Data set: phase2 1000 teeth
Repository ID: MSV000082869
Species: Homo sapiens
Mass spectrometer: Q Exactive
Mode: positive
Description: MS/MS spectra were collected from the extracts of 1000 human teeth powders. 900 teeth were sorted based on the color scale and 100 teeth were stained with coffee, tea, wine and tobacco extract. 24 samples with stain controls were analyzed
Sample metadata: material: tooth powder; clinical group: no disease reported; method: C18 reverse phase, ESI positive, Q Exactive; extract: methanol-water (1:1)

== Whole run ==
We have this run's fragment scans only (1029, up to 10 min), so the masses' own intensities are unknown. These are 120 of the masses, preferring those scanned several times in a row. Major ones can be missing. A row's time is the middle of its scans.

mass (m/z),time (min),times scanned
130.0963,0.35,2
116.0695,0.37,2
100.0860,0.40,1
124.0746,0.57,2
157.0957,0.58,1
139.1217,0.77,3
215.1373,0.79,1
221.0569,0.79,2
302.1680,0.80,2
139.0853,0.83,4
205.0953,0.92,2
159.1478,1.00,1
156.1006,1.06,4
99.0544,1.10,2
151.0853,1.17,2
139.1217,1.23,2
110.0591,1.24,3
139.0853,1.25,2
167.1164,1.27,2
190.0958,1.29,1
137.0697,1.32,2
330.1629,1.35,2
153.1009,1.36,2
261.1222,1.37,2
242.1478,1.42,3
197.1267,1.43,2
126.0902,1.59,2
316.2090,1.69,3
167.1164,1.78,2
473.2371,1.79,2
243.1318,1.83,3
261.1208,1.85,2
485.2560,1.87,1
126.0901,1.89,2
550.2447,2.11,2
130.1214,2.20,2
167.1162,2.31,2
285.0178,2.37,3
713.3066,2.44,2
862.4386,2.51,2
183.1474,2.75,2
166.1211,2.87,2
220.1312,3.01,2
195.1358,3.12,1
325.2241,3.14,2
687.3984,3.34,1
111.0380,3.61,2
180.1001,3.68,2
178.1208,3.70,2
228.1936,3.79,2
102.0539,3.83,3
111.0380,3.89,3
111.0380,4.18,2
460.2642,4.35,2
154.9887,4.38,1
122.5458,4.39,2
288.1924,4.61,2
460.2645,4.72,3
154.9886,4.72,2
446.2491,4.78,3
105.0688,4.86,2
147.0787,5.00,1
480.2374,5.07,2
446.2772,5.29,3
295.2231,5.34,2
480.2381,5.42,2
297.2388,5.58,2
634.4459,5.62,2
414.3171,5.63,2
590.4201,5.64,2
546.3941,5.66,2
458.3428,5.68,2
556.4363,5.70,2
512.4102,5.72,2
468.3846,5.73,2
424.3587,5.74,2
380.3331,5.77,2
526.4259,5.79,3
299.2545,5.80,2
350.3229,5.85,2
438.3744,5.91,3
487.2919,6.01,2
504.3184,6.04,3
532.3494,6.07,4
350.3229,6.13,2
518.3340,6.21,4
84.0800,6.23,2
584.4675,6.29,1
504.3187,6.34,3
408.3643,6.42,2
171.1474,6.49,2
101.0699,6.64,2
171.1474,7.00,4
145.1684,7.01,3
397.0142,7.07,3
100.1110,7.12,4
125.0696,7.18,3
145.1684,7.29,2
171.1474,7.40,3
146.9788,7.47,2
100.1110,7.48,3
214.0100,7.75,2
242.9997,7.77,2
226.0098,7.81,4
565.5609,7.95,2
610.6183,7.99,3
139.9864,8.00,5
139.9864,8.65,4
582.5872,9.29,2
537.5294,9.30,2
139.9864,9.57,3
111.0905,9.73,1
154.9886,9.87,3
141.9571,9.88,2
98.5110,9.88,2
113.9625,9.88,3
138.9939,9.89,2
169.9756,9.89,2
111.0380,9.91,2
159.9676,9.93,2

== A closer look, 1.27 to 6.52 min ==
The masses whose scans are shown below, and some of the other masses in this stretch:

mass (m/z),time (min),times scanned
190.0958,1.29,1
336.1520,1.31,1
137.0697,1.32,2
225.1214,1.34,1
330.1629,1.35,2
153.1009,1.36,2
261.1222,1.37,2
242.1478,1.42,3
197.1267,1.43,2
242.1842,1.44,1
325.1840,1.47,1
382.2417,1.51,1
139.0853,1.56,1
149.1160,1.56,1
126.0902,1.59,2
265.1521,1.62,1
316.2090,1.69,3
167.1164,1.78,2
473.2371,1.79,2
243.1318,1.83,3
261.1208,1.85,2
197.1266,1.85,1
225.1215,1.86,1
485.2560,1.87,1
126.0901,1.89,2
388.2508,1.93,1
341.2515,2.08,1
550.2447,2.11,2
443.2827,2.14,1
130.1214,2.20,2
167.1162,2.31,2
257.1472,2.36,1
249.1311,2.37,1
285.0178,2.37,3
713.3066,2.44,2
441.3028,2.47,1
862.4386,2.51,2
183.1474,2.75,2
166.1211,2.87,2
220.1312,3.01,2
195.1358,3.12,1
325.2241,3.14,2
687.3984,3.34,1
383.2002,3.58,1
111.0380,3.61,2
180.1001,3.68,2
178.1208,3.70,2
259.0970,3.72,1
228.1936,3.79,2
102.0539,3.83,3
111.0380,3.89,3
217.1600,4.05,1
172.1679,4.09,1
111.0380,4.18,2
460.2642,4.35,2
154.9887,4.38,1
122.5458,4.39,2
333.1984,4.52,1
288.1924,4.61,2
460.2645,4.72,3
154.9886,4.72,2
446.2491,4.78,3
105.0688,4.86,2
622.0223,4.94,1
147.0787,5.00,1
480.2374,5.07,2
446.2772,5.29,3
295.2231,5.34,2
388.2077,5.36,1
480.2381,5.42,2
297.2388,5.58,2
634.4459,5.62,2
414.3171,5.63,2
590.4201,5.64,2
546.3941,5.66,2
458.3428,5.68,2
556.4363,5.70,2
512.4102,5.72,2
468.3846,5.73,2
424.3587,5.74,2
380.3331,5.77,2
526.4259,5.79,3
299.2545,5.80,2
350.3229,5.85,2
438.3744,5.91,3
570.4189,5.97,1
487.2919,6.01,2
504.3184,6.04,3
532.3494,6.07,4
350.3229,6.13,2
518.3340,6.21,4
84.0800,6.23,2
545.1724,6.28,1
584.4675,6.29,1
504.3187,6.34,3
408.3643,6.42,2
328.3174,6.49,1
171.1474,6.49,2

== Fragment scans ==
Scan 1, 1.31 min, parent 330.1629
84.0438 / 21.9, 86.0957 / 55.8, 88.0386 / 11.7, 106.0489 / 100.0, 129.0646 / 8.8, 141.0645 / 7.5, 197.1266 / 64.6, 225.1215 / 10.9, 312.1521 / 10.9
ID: Composition C14H24N3O6+; not identified further. Confidence 1.00. Likely class: Carboxylic acids and derivatives.
Ranked candidates:
  0.12 Glu-Leu-Ser, CC(C)CC(NC(=O)C(N)CCC(=O)O)C(=O)NC(CO)C(=O)O as [M+H-H2O]+
  0.07 CC(C)CC(NC(=O)C1CCC(=O)N1)C(=O)NC(CO)C(=O)O as [M+H]+ (in silico)
  0.04 Glu-Ile-Ser, CCC(C)C(NC(=O)C(N)CCC(=O)O)C(=O)NC(CO)C(=O)O as [M+H-H2O]+
  0.77 something else
Annotated peaks:
  84.0438 = C4H6NO+
  86.0957 = C5H12N+
  88.0386 = C3H6NO2+
  106.0489 = C3H8NO3+
  129.0646 = C5H9N2O2+
  141.0645 = C6H9N2O2+
  197.1266 = C10H17N2O2+
  225.1215 = C11H17N2O3+
  312.1521 = C14H22N3O5+ loss of H2O

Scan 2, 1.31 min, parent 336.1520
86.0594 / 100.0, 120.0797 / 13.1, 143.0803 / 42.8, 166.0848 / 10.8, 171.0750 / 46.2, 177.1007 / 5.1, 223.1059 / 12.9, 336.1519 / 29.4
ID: Likely formula C16H21N3O5 ([M+H]+, ion C16H22N3O5+). Confidence 0.99. Likely class: Carboxylic acids and derivatives.
Ranked candidates for C16H21N3O5 [M+H]+:
  0.22 O=C(CNC(=O)C1CC(O)CN1)NC(Cc1ccccc1)C(=O)O (in silico)
  0.78 something else
Annotated peaks:
  86.0594 = C4H8NO+
  120.0797 = C8H10N+
  143.0803 = C6H11N2O2+
  166.0848 = C9H12NO2+
  171.0750 = C7H11N2O3+
  177.1007 = C10H13N2O+
  223.1059 = C11H15N2O3+
  336.1519 = precursor

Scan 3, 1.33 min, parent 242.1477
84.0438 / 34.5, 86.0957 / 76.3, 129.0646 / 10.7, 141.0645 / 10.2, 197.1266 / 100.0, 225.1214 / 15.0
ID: Composition C11H20N3O3+; not identified further. Confidence 1.00. Likely class: Carboxylic acids and derivatives.
Annotated peaks:
  84.0438 = C4H6NO+
  86.0957 = C5H12N+
  129.0646 = C5H9N2O2+
  141.0645 = C6H9N2O2+
  197.1266 = C10H17N2O2+ loss of CH3NO
  225.1214 = C11H17N2O3+ loss of NH3

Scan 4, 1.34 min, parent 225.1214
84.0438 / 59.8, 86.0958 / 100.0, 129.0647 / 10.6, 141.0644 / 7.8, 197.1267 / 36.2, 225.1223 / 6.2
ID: Composition C11H17N2O3+; not identified further. Confidence 1.00. Likely class: Carboxylic acids and derivatives.
Annotated peaks:
  84.0438 = C4H6NO+
  86.0958 = C5H12N+
  129.0647 = C5H9N2O2+ loss of C6H8O
  141.0644 = C6H9N2O2+ loss of C5H8O
  197.1267 = C10H17N2O2+ loss of CO
  225.1223 = precursor

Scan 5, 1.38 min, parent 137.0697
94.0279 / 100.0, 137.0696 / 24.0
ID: Composition C7H9N2O+; not identified further. Confidence 0.98.
Annotated peaks:
  94.0279 = C5H4NO+ loss of C2H5N
  137.0696 = precursor

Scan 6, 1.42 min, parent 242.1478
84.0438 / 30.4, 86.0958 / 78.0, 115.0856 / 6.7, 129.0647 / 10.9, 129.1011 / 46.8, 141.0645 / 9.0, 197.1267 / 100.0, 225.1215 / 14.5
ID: Composition C11H20N3O3+; not identified further. Confidence 1.00. Likely class: Carboxylic acids and derivatives.
Annotated peaks:
  84.0438 = C4H6NO+
  86.0958 = C5H12N+
  115.0856 = C5H11N2O+
  129.0647 = C5H9N2O2+
  129.1011 = C6H13N2O+
  141.0645 = C6H9N2O2+
  197.1267 = C10H17N2O2+ loss of CH3NO
  225.1215 = C11H17N2O3+ loss of NH3

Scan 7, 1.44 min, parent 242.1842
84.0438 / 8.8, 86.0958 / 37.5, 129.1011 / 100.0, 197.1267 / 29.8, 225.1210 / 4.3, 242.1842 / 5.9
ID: Composition C12H24N3O2+; not identified further. Confidence 0.98.
Ranked candidates:
  0.09 isoleucyl-lysine, CCC(C)C(N)C(=O)NC(CCCCN)C(=O)O as [M+H-H2O]+
  0.08 3-(4-aminobutyl)-6-(2-methylpropyl)piperazine-2,5-dione, CC(C)CC1NC(=O)C(CCCCN)NC1=O as [M+H]+
  0.83 something else
Annotated peaks:
  84.0438 = C4H6NO+
  86.0958 = C5H12N+
  129.1011 = C6H13N2O+
  197.1267 = C10H17N2O2+ loss of C2H7N
  242.1842 = precursor

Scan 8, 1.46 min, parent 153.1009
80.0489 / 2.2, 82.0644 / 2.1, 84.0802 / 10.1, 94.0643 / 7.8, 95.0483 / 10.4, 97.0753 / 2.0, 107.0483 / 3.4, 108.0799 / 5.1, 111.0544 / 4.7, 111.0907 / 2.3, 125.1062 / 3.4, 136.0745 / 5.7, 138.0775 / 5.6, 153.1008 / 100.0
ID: Composition C8H13N2O+; not identified further. Confidence 0.99.
Annotated peaks:
  80.0489 = C5H6N+ loss of C3H7NO
  82.0644 = C5H8N+ loss of C3H5NO
  84.0802 = C5H10N+ loss of C3H3NO
  94.0643 = C6H8N+ loss of C2H5NO
  95.0483 = C6H7O+ loss of C2H6N2
  97.0753 = C5H9N2+ loss of C3H4O
  107.0483 = C7H7O+ loss of CH6N2
  108.0799 = C7H10N+ loss of CH3NO
  111.0544 = C5H7N2O+ loss of C3H6
  111.0907 = C6H11N2+ loss of C2H2O
  125.1062 = C7H13N2+ loss of CO
  136.0745 = C8H10NO+ loss of NH3
  138.0775 = C7H10N2O+•
  153.1008 = precursor

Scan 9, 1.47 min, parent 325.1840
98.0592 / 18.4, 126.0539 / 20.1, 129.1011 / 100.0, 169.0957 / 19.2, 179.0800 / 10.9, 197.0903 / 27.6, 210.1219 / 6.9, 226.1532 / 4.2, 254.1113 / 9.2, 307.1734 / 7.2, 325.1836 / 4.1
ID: Likely formula C15H24N4O4 ([M+H]+, ion C15H25N4O4+). Confidence 0.91. Likely class: Carboxylic acids and derivatives.
Ranked candidates for C15H24N4O4 [M+H]+:
  0.16 CC(NC(=O)C1CCCN1C=O)C(=O)NCC(=O)N1CCCC1 (in silico)
  0.84 something else
Annotated peaks:
  98.0592 = C5H8NO+
  126.0539 = C6H8NO2+
  129.1011 = C6H13N2O+
  169.0957 = C8H13N2O2+
  179.0800 = C9H11N2O2+
  197.0903 = C9H13N2O3+
  210.1219 = C10H16N3O2+
  226.1532 = C11H20N3O2+ loss of C4H5NO2
  254.1113 = C11H16N3O4+ loss of C4H9N
  307.1734 = C15H23N4O3+ loss of H2O
  325.1836 = precursor

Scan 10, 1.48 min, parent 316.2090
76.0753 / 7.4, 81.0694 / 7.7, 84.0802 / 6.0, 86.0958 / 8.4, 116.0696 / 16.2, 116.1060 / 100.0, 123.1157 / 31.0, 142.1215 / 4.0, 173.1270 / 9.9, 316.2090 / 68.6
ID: Likely formula C16H29NO5 ([M+H]+, ion C16H30NO5+). Confidence 0.98.
Ranked candidates for C16H29NO5 [M+H]+:
  0.07 CCCON1C(C)(C)CC(OC(=O)CCC(=O)O)CC1(C)C
  0.06 COCCN1C(C)(C)CC(OC(=O)CCC(=O)O)CC1(C)C (in silico)
  0.87 something else
Annotated peaks:
  76.0753 = C3H10NO+
  81.0694 = C6H9+
  84.0802 = C5H10N+
  86.0958 = C5H12N+
  116.0696 = C5H10NO2+
  116.1060 = C6H14NO+
  123.1157 = C9H15+
  142.1215 = C8H16NO+
  316.2090 = precursor

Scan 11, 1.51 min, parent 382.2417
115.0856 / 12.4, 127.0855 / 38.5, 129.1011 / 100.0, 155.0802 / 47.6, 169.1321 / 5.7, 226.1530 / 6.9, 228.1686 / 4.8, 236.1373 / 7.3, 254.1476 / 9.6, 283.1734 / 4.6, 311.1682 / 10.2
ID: Best ion formula, uncertain: C18H32N5O4+. Confidence 0.75.
Annotated peaks:
  115.0856 = C5H11N2O+
  127.0855 = C6H11N2O+
  129.1011 = C6H13N2O+
  155.0802 = C7H11N2O2+
  169.1321 = C9H17N2O+
  226.1530 = C11H20N3O2+
  228.1686 = C11H22N3O2+
  236.1373 = C12H18N3O2+
  254.1476 = C12H20N3O3+
  283.1734 = C13H23N4O3+ loss of C5H9NO
  311.1682 = C14H23N4O4+ loss of C4H9N

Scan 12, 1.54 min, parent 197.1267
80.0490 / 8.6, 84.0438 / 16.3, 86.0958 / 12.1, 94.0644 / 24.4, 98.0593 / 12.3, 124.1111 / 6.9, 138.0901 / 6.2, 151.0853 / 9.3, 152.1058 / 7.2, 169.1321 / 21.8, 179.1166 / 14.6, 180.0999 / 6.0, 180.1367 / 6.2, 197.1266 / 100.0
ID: Composition C10H17N2O2+; not identified further. Confidence 0.97.
Annotated peaks:
  80.0490 = C5H6N+
  84.0438 = C4H6NO+
  86.0958 = C5H12N+
  94.0644 = C6H8N+
  98.0593 = C5H8NO+ loss of C5H9NO
  124.1111 = C8H14N+ loss of C2H3NO2
  138.0901 = C8H12NO+ loss of C2H5NO
  151.0853 = C8H11N2O+ loss of C2H6O
  152.1058 = C9H14NO+ loss of CH3NO
  169.1321 = C9H17N2O+ loss of CO
  179.1166 = C10H15N2O+ loss of H2O
  180.0999 = C10H14NO2+ loss of NH3
  197.1266 = precursor

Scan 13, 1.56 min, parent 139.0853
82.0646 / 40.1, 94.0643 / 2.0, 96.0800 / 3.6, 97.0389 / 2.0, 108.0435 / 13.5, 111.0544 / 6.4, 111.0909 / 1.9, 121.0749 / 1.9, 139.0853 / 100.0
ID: Composition C7H11N2O+; not identified further. Confidence 1.00.
Annotated peaks:
  82.0646 = C5H8N+ loss of C2H3NO
  94.0643 = C6H8N+ loss of CH3NO
  96.0800 = C6H10N+ loss of HNCO
  97.0389 = C4H5N2O+ loss of C3H6
  108.0435 = C6H6NO+ loss of CH5N
  111.0544 = C5H7N2O+ loss of C2H4
  111.0909 = C6H11N2+ loss of CO
  121.0749 = C7H9N2+ loss of H2O
  139.0853 = precursor

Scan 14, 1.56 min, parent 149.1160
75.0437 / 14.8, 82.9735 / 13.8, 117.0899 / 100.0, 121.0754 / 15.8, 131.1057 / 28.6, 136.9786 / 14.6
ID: Composition C7H17O3+; not identified further. Confidence 1.00.
Annotated peaks:
  75.0437 = C3H7O2+ loss of C4H10O
  117.0899 = C6H13O2+ loss of CH4O
  131.1057 = C7H15O2+ loss of H2O

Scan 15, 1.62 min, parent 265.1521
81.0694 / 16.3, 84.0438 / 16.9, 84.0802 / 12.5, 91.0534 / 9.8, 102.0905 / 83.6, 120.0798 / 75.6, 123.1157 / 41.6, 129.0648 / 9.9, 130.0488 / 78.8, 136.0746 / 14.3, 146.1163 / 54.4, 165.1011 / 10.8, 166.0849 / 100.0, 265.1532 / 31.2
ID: Composition C14H21N2O3+; not identified further. Confidence 1.00. Likely class: Carboxylic acids and derivatives.
Annotated peaks:
  81.0694 = C6H9+
  84.0438 = C4H6NO+
  84.0802 = C5H10N+
  91.0534 = C7H7+
  102.0905 = C5H12NO+
  120.0798 = C8H10N+
  123.1157 = C9H15+
  129.0648 = C5H9N2O2+
  130.0488 = C5H8NO3+
  136.0746 = C8H10NO+
  146.1163 = C7H16NO2+
  165.1011 = C9H13N2O+
  166.0849 = C9H12NO2+ loss of C5H9NO
  265.1532 = precursor

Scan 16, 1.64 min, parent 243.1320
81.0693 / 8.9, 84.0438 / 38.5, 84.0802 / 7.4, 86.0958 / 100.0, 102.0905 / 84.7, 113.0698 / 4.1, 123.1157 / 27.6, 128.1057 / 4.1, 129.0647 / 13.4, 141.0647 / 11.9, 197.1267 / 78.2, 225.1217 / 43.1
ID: Likely formula C11H18N2O4 ([M+H]+, ion C11H19N2O4+). Confidence 0.89.
Ranked candidates for C11H18N2O4 [M+H]+:
  0.15 CC(C)CC1NC(=O)C(CCC(=O)O)NC1=O
  0.06 Pyroglutamylleucine, CC(C)CC(NC(=O)C1CCC(=O)N1)C(=O)O
  0.04 3-(5-butan-2-yl-3,6-dioxopiperazin-2-yl)propanoic acid, CCC(C)C1NC(=O)C(CCC(=O)O)NC1=O
  0.03 PyroglutamylIsoleucine, CCC(C)C(NC(=O)C1CCC(=O)N1)C(=O)O
  0.72 something else
Annotated peaks:
  81.0693 = C6H9+
  84.0438 = C4H6NO+
  84.0802 = C5H10N+
  86.0958 = C5H12N+
  102.0905 = C5H12NO+
  113.0698 = C5H9N2O+
  123.1157 = C9H15+
  128.1057 = C7H14NO+
  129.0647 = C5H9N2O2+
  141.0647 = C6H9N2O2+
  197.1267 = C10H17N2O2+ loss of CH2O2
  225.1217 = C11H17N2O3+ loss of H2O

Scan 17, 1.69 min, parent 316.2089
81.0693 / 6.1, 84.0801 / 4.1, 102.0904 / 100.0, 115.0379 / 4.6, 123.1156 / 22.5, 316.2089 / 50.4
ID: Likely formula C16H29NO5 ([M+H]+, ion C16H30NO5+). Confidence 0.91.
Ranked candidates for C16H29NO5 [M+H]+:
  0.11 COC(=O)CCC(=O)OCCN1C(C)(C)CC(O)CC1(C)C
  0.03 CC1(C)CC(OC(=O)CCCC(=O)O)CC(C)(C)N1CCO (in silico)
  0.03 COC(=O)CCC(=O)OC1CC(C)(C)N(CCO)C(C)(C)C1 (in silico)
  0.83 something else
Annotated peaks:
  81.0693 = C6H9+
  84.0801 = C5H10N+
  102.0904 = C5H12NO+
  115.0379 = C5H7O3+
  123.1156 = C9H15+
  316.2089 = precursor

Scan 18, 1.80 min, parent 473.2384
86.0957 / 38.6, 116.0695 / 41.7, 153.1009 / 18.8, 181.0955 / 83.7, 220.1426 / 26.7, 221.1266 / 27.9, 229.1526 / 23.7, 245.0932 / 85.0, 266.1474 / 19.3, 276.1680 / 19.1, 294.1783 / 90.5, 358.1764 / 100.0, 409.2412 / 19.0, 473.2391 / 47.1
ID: Likely formula C21H36N4O6S ([M+H]+, ion C21H37N4O6S+). Confidence 0.97. Likely class: Polypeptides.
Ranked candidates for C21H36N4O6S [M+H]+:
  0.15 CC(C)CC(NC(=O)C1CCCN1C(=O)C(N)CCS(C)=O)C(=O)N1CCCC1C(=O)O (in silico)
  0.05 CCC(C)C(NC(=O)C1CCCN1C(=O)C(N)CCS(C)=O)C(=O)N1CCCC1C(=O)O (in silico)
  0.80 something else
Annotated peaks:
  86.0957 = C5H12N+
  116.0695 = C5H10NO2+
  153.1009 = C8H13N2O+
  181.0955 = C9H13N2O2+
  220.1426 = C12H18N3O+
  221.1266 = C12H17N2O2+
  229.1526 = C11H21N2O3+
  266.1474 = C13H20N3O3+
  276.1680 = C15H22N3O2+
  294.1783 = C15H24N3O3+
  358.1764 = C16H28N3O4S+
  409.2412 = C20H33N4O5+ loss of CH4OS
  473.2391 = precursor

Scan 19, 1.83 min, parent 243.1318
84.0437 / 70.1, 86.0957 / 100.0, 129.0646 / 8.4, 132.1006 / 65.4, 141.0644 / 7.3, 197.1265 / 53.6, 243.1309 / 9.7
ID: Composition C11H19N2O4+; not identified further. Confidence 1.00. Likely class: Carboxylic acids and derivatives.
Annotated peaks:
  84.0437 = C4H6NO+
  86.0957 = C5H12N+
  129.0646 = C5H9N2O2+
  132.1006 = C6H14NO2+
  141.0644 = C6H9N2O2+
  197.1265 = C10H17N2O2+ loss of CH2O2
  243.1309 = precursor

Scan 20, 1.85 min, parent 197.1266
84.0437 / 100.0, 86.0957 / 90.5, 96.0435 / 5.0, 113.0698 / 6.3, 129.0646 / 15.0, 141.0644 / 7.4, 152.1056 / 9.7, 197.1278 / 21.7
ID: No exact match. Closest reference: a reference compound, C=CC=CC(=O)NCCCCCN ([M+H]+ 183.1492), shifted by +13.9793 (+O -H2). So [M+H]+ of C10H16N2O2. Reads as CH2 oxidized to a carbonyl. Treat the relationship as a lead only.
Annotated peaks:
  84.0437 = C4H6NO+
  86.0957 = C5H12N+
  96.0435 = C5H6NO+
  113.0698 = C5H9N2O+ loss of C5H8O
  141.0644 = C6H9N2O2+ loss of C4H8
  152.1056 = C9H14NO+ loss of CH3NO
  197.1278 = precursor

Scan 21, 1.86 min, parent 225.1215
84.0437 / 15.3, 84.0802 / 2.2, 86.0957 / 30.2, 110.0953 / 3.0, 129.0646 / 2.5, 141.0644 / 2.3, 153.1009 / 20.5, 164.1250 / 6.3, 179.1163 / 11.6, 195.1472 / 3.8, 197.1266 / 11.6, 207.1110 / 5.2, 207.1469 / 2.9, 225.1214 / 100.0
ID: This mass peaks at the same time as that of scan 16, and together they fit one molecule, C11H18N2O4, as [M+H]+ there and [M+H-H2O]+ here. So this ion is probably C11H17N2O3+.
Annotated peaks:
  84.0437 = C4H6NO+
  84.0802 = C5H10N+
  86.0957 = C5H12N+
  110.0953 = C7H12N+
  129.0646 = C5H9N2O2+ loss of C6H8O
  141.0644 = C6H9N2O2+ loss of C5H8O
  153.1009 = C8H13N2O+ loss of C3H4O2
  179.1163 = C10H15N2O+ loss of CH2O2
  197.1266 = C10H17N2O2+ loss of CO
  207.1110 = C11H15N2O2+ loss of H2O
  225.1214 = precursor

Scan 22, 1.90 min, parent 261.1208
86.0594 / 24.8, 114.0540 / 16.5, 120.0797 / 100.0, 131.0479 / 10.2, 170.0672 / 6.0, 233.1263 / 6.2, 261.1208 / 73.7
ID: Formula C14H16N2O3, ion [M+H]+. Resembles cyclo(Phe-4-Hyp) (C(c1ccccc1)C1NC(=O)C2CC(O)CN2C1=O) but not peak for peak; possibly an isomer.
Annotated peaks:
  114.0540 = C5H8NO2+
  120.0797 = C8H10N+
  131.0479 = C9H7O+
  233.1263 = C13H17N2O2+ loss of CO
  261.1208 = precursor

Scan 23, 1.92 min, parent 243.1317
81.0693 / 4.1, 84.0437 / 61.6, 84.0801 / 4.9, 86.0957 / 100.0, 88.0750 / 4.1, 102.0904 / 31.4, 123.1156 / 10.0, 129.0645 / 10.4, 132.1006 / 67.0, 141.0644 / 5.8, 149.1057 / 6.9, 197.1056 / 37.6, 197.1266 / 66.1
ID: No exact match. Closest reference: Pyroglutamylvaline, CC(C)C(NC(=O)C1CCC(=O)N1)C(=O)O ([M+H]+ 229.1183), shifted by +14.0157 (+CH2). That gives C11H18N2O4 ([M+H]+). The formula is firmer than the structure.
Annotated peaks:
  84.0437 = C4H6NO+
  84.0801 = C5H10N+
  86.0957 = C5H12N+
  129.0645 = C5H9N2O2+
  132.1006 = C6H14NO2+
  197.1266 = C10H17N2O2+ loss of CH2O2

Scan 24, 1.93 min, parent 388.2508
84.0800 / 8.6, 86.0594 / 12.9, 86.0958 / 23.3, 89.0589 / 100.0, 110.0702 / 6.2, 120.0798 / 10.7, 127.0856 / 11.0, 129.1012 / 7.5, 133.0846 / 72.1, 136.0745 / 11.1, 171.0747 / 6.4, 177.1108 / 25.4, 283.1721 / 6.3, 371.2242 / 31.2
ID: Composition C16H38NO9+; not identified further. Confidence 0.99. Likely class: Organooxygen compounds.
Annotated peaks:
  89.0589 = C4H9O2+
  133.0846 = C6H13O3+
  177.1108 = C8H17O4+
  283.1721 = C12H27O7+
  371.2242 = C16H35O9+ loss of NH3

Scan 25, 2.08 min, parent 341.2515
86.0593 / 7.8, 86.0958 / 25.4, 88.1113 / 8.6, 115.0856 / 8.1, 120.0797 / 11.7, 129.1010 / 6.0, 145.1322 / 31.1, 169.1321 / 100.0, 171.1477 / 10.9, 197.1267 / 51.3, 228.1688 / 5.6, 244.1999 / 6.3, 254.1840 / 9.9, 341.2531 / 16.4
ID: Likely formula C17H32N4O3 ([M+H]+, ion C17H33N4O3+). Confidence 0.77.
Annotated peaks:
  86.0593 = C4H8NO+
  86.0958 = C5H12N+
  88.1113 = C5H14N+
  115.0856 = C5H11N2O+
  120.0797 = C8H10N+
  129.1010 = C6H13N2O+
  145.1322 = C7H17N2O+
  169.1321 = C9H17N2O+
  171.1477 = C9H19N2O+
  197.1267 = C10H17N2O2+
  228.1688 = C11H22N3O2+
  244.1999 = C12H26N3O2+ loss of C5H7NO
  254.1840 = C13H24N3O2+ loss of C4H9NO
  341.2531 = precursor

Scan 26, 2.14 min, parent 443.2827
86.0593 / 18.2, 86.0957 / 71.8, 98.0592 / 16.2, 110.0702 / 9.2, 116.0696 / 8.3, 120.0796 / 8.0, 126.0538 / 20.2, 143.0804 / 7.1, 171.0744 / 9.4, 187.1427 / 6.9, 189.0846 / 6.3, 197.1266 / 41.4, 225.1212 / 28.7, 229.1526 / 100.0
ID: Likely formula C21H38N4O6 ([M+H]+, ion C21H39N4O6+). Confidence 0.89.
Annotated peaks:
  86.0593 = C4H8NO+
  86.0957 = C5H12N+
  98.0592 = C5H8NO+
  110.0702 = C5H8N3+
  116.0696 = C5H10NO2+
  120.0796 = C8H10N+
  126.0538 = C6H8NO2+
  143.0804 = C6H11N2O2+
  171.0744 = C7H11N2O3+
  187.1427 = C9H19N2O2+
  189.0846 = C7H13N2O4+
  197.1266 = C10H17N2O2+
  225.1212 = C11H17N2O3+
  229.1526 = C11H21N2O3+

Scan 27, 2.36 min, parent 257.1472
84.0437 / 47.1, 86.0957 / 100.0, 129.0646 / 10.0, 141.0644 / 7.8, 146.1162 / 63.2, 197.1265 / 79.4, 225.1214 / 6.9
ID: Likely formula C12H20N2O4 ([M+H]+, ion C12H21N2O4+). Confidence 0.72. Likely class: Carboxylic acids and derivatives.
Ranked candidates for C12H20N2O4 [M+H]+:
  0.18 Pyroglutamylleucine methyl ester, COC(=O)C(CC(C)C)NC(=O)C1CCC(=O)N1
  0.82 something else
Annotated peaks:
  84.0437 = C4H6NO+
  86.0957 = C5H12N+
  129.0646 = C5H9N2O2+
  141.0644 = C6H9N2O2+
  146.1162 = C7H16NO2+
  197.1265 = C10H17N2O2+ loss of C2H4O2
  225.1214 = C11H17N2O3+ loss of CH4O

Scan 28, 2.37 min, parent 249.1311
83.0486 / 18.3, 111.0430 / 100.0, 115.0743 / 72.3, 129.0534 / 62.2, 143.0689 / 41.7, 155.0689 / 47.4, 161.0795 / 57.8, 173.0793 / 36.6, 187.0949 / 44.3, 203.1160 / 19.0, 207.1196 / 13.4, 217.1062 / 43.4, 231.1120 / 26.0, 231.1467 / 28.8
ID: Likely formula C11H20O6 ([M+H]+, ion C11H21O6+). Confidence 0.96.
Ranked candidates for C11H20O6 [M+H]+:
  0.13 6-O-[2-(2-hydroxyethoxy)ethyl] 1-O-methyl hexanedioate, COC(=O)CCCCC(=O)OCCOCCO (in silico)
  0.04 O=C(O)CCCCCC(=O)OCCOCCO (in silico)
  0.83 something else
Annotated peaks:
  83.0486 = C5H7O+
  111.0430 = C6H7O2+
  115.0743 = C6H11O2+
  129.0534 = C6H9O3+
  143.0689 = C7H11O3+
  155.0689 = C8H11O3+
  161.0795 = C7H13O4+ loss of C4H8O2
  173.0793 = C8H13O4+ loss of C3H8O2
  187.0949 = C9H15O4+ loss of C2H6O2

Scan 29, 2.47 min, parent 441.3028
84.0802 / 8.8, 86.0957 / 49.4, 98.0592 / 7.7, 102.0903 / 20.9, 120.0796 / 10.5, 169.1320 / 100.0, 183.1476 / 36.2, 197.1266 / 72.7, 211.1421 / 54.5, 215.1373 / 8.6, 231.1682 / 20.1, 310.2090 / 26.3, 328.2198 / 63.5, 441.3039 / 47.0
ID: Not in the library, but it fragments like diprotin A (CCC(C)C(N)C(=O)N1CCCC1C(=O)NC(C(=O)O)C(C)CC) offset by +99.0684 = +C5H9NO. Likely C22H40N4O5, observed as [M+H]+. The formula is firmer than the structure.
Annotated peaks:
  84.0802 = C5H10N+
  86.0957 = C5H12N+
  98.0592 = C5H8NO+
  169.1320 = C9H17N2O+
  183.1476 = C10H19N2O+
  197.1266 = C10H17N2O2+
  211.1421 = C11H19N2O2+
  215.1373 = C10H19N2O3+
  231.1682 = C11H23N2O3+
  310.2090 = C16H28N3O3+
  328.2198 = C16H30N3O4+
  441.3039 = precursor

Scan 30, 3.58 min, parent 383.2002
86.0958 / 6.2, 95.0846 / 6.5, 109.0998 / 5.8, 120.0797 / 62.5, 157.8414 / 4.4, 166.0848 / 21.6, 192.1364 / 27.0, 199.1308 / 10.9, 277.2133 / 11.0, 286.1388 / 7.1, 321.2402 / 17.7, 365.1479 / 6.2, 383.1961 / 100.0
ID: Low-mass fragments fit 120.0797 C8H10N+, 109.0998 C8H13+, 95.0846 C7H11+, 86.0958 C5H12N+.

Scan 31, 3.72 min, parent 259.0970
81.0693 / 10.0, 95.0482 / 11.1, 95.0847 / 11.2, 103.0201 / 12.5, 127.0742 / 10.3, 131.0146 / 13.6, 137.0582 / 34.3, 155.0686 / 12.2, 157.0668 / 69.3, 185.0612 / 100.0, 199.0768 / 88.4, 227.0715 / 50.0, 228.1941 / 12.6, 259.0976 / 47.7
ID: Mass differences fit CH4O to 227.0715, C2H4O2 to 199.0768. Formula candidates: C12H19O4S+, score 0.66. If C12H19O4S+: fragments: 227.0715 C11H15O3S+, 199.0768 C10H15O2S+, 185.0612 C9H13O2S+, 157.0668 C8H13OS+, 155.0686 C8H11O3+, 137.0582 C8H9O2+, 131.0146 C5H7O2S+, 127.0742 C7H11O2+, 103.0201 C4H7OS+, 95.0847 C7H11+, 95.0482 C6H7O+, 81.0693 C6H9+.

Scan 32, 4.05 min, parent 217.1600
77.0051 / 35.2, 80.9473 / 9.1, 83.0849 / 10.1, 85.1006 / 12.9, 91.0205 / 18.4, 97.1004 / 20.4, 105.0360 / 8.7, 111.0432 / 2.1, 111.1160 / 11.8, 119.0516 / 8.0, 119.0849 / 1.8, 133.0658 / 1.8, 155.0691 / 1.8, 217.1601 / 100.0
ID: Likely formula C12H24OS ([M+H]+, ion C12H25OS+). A better scan would help confirm this. Confidence 0.85.
Annotated peaks:
  77.0051 = C2H5OS+
  83.0849 = C6H11+
  85.1006 = C6H13+
  91.0205 = C3H7OS+
  97.1004 = C7H13+
  105.0360 = C4H9OS+
  111.1160 = C8H15+
  119.0516 = C5H11OS+ loss of C7H14
  217.1601 = precursor

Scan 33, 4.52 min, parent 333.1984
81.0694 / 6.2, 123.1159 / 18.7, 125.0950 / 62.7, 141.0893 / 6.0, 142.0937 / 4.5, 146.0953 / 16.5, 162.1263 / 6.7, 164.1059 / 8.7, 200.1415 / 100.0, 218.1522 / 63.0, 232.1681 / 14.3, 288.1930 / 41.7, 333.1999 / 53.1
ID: Formula candidates: C15H29N2O6+, score 0.58. If right, neutral C15H28N2O6, [M+H]+. If C15H29N2O6+: fragments: 218.1522 C14H20NO+, 200.1415 C14H18N+, 164.1059 C10H14NO+, 162.1263 C11H16N+, 146.0953 C10H12N+, 141.0893 C8H13O2+, 125.0950 C8H13O+, 123.1159 C9H15+, 81.0694 C6H9+.

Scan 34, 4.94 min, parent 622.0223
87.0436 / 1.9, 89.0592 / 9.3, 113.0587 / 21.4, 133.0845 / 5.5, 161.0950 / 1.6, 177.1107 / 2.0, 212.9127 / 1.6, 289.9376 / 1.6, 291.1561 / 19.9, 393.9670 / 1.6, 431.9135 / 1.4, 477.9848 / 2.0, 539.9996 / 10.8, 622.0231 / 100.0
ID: Low-mass fragments fit 133.0845 C6H13O3+, 113.0587 C6H9O2+, 89.0592 C4H9O2+, 87.0436 C4H7O2+.

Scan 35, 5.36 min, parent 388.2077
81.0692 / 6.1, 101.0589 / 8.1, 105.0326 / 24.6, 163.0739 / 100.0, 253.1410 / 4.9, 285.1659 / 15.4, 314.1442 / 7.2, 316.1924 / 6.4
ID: Best ion formula, uncertain: C22H30NO5+. Confidence 0.85.
Annotated peaks:
  81.0692 = C6H9+
  101.0589 = C5H9O2+
  105.0326 = C7H5O+
  163.0739 = C10H11O2+
  253.1410 = C14H21O4+
  285.1659 = C15H25O5+

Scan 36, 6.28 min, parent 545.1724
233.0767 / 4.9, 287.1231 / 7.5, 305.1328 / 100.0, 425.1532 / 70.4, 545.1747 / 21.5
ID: Likely formula C29H30O9 ([M+Na]+, ion C29H30NaO9+). Confidence 0.83.
Annotated peaks:
  233.0767 = C11H14NaO4+
  287.1231 = C15H20NaO4+
  305.1328 = C15H22NaO5+
  425.1532 = C22H26NaO7+
  545.1747 = precursor

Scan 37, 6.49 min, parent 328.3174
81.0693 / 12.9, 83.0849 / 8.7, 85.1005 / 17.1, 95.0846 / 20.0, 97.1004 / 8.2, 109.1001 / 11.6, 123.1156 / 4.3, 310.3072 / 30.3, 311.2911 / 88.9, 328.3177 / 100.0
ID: [M+H]+ of C20H41NO2; probably NAE 18:0, CCCCCCCCCCCCCCCCCC(=O)NCCO or a near isomer. Confidence 0.82. Likely class: Organonitrogen compounds.
Annotated peaks:
  81.0693 = C6H9+
  83.0849 = C6H11+
  85.1005 = C6H13+
  95.0846 = C7H11+
  97.1004 = C7H13+
  109.1001 = C8H13+
  123.1156 = C9H15+
  310.3072 = C20H40NO+ loss of H2O
  311.2911 = C20H39O2+ loss of NH3
  328.3177 = precursor

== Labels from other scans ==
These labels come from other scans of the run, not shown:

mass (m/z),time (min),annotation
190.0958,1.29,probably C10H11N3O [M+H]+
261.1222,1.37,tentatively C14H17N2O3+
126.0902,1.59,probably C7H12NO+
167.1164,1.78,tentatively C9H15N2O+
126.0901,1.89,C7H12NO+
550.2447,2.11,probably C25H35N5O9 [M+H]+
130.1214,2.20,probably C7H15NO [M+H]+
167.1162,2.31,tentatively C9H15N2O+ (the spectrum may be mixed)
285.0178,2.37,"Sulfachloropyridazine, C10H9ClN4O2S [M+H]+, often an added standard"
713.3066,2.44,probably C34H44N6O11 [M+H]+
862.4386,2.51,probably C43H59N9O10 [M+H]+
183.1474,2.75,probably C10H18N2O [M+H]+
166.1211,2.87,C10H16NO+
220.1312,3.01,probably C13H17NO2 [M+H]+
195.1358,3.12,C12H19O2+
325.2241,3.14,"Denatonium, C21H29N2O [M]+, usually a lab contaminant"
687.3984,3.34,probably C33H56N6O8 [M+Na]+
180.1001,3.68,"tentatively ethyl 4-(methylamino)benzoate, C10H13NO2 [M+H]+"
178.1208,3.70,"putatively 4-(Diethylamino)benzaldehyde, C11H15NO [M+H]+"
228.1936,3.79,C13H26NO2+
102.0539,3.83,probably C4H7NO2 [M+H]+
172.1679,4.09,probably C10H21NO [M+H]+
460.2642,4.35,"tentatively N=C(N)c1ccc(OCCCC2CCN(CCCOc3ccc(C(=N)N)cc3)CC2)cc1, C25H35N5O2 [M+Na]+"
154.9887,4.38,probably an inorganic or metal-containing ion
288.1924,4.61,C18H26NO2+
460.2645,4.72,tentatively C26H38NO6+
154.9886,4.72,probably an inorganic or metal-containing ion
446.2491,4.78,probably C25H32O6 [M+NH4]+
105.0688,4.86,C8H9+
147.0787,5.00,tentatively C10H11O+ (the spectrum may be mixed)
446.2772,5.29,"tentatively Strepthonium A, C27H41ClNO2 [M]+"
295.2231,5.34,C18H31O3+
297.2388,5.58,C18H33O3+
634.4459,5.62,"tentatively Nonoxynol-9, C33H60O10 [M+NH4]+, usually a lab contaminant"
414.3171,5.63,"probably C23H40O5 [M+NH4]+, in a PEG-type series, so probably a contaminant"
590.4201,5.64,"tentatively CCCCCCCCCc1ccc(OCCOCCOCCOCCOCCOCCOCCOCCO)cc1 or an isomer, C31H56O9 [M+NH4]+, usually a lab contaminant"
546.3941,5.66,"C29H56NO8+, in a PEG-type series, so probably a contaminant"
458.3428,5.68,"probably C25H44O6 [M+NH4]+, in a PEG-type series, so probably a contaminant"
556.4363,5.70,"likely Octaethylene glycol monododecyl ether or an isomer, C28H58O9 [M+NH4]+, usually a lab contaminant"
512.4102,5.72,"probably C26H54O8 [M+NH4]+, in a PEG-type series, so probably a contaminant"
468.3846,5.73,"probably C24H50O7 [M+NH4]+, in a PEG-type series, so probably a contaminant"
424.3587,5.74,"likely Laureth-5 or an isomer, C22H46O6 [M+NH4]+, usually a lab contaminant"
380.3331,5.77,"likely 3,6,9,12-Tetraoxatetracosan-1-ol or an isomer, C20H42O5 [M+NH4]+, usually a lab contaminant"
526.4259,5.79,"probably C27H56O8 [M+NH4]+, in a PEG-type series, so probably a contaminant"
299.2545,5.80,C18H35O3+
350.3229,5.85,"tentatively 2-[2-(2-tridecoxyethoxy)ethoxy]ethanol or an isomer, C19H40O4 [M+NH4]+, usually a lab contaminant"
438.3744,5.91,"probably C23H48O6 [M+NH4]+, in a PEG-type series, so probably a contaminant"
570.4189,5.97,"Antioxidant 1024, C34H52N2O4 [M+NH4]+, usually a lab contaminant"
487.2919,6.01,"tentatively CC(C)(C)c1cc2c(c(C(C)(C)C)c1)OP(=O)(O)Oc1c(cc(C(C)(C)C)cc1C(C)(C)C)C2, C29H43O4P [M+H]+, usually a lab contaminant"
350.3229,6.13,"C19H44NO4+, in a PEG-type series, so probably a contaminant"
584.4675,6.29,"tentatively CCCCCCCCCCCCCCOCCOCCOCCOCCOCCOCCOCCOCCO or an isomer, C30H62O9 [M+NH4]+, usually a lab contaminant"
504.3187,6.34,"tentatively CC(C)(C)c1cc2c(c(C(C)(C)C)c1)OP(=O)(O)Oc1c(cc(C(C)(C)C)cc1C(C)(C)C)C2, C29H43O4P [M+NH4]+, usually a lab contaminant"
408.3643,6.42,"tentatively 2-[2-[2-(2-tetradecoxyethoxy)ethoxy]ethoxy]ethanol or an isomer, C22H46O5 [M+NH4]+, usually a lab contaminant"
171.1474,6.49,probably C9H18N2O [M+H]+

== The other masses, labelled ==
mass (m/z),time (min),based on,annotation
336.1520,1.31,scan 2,probably C16H21N3O5 [M+H]+
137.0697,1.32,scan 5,C7H9N2O+
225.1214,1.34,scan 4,C11H17N2O3+
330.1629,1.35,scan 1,C14H24N3O6+
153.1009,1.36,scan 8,C8H13N2O+
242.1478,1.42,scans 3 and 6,C11H20N3O3+
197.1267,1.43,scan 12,C10H17N2O2+
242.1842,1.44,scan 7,C12H24N3O2+
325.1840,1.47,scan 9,probably C15H24N4O4 [M+H]+
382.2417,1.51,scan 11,tentatively C18H32N5O4+
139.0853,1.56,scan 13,C7H11N2O+
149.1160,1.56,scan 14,C7H17O3+
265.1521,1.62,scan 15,C14H21N2O3+
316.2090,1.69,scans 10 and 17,probably C16H29NO5 [M+H]+
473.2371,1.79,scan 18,probably C21H36N4O6S [M+H]+
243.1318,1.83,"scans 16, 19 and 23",probably C11H18N2O4 [M+H]+
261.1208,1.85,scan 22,"tentatively cyclo(Phe-4-Hyp) or an isomer, C14H16N2O3 [M+H]+"
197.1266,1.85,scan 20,probably C10H16N2O2 [M+H]+
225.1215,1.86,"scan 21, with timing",probably [M+H-H2O]+ of the molecule that gives 243.1318 (C11H18N2O4)
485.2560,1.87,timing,probably [2M+H]+ of the molecule that gives 243.1318 (C11H18N2O4)
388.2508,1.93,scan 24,C16H38NO9+
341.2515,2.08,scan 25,probably C17H32N4O3 [M+H]+
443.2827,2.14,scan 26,probably C21H38N4O6 [M+H]+
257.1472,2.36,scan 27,probably C12H20N2O4 [M+H]+
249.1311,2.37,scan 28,probably C11H20O6 [M+H]+
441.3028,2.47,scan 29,probably C22H40N4O5 [M+H]+
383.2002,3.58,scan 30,unassigned
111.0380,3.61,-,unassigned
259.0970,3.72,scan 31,unassigned
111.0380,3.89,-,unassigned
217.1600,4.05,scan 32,probably C12H24OS [M+H]+
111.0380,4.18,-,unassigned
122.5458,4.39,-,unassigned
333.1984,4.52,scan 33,unassigned
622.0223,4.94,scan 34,unassigned
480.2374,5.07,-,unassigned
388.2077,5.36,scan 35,tentatively C22H30NO5+
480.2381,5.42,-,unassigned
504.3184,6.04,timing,"probably [M+NH4]+ of the molecule that gives 487.2919 (C29H43O4P), usually a lab contaminant"
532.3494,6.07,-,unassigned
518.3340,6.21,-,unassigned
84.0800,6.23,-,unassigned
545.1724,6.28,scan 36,probably C29H30O9 [M+Na]+
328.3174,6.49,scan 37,"likely NAE 18:0 or an isomer, C20H41NO2 [M+H]+"

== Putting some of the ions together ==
- At 1.83 min, 3 masses probably come from one molecule, C11H18N2O4: 243.1318 [M+H]+, 225.1215 [M+H-H2O]+ and 485.2560 [2M+H]+.
- At 6.01 min, 2 masses probably come from one molecule, tentatively CC(C)(C)c1cc2c(c(C(C)(C)C)c1)OP(=O)(O)Oc1c(cc(C(C)(C)C)cc1C(C)(C)C)C2 (C29H43O4P), usually a lab contaminant: 487.2919 [M+H]+ and 504.3184 [M+NH4]+.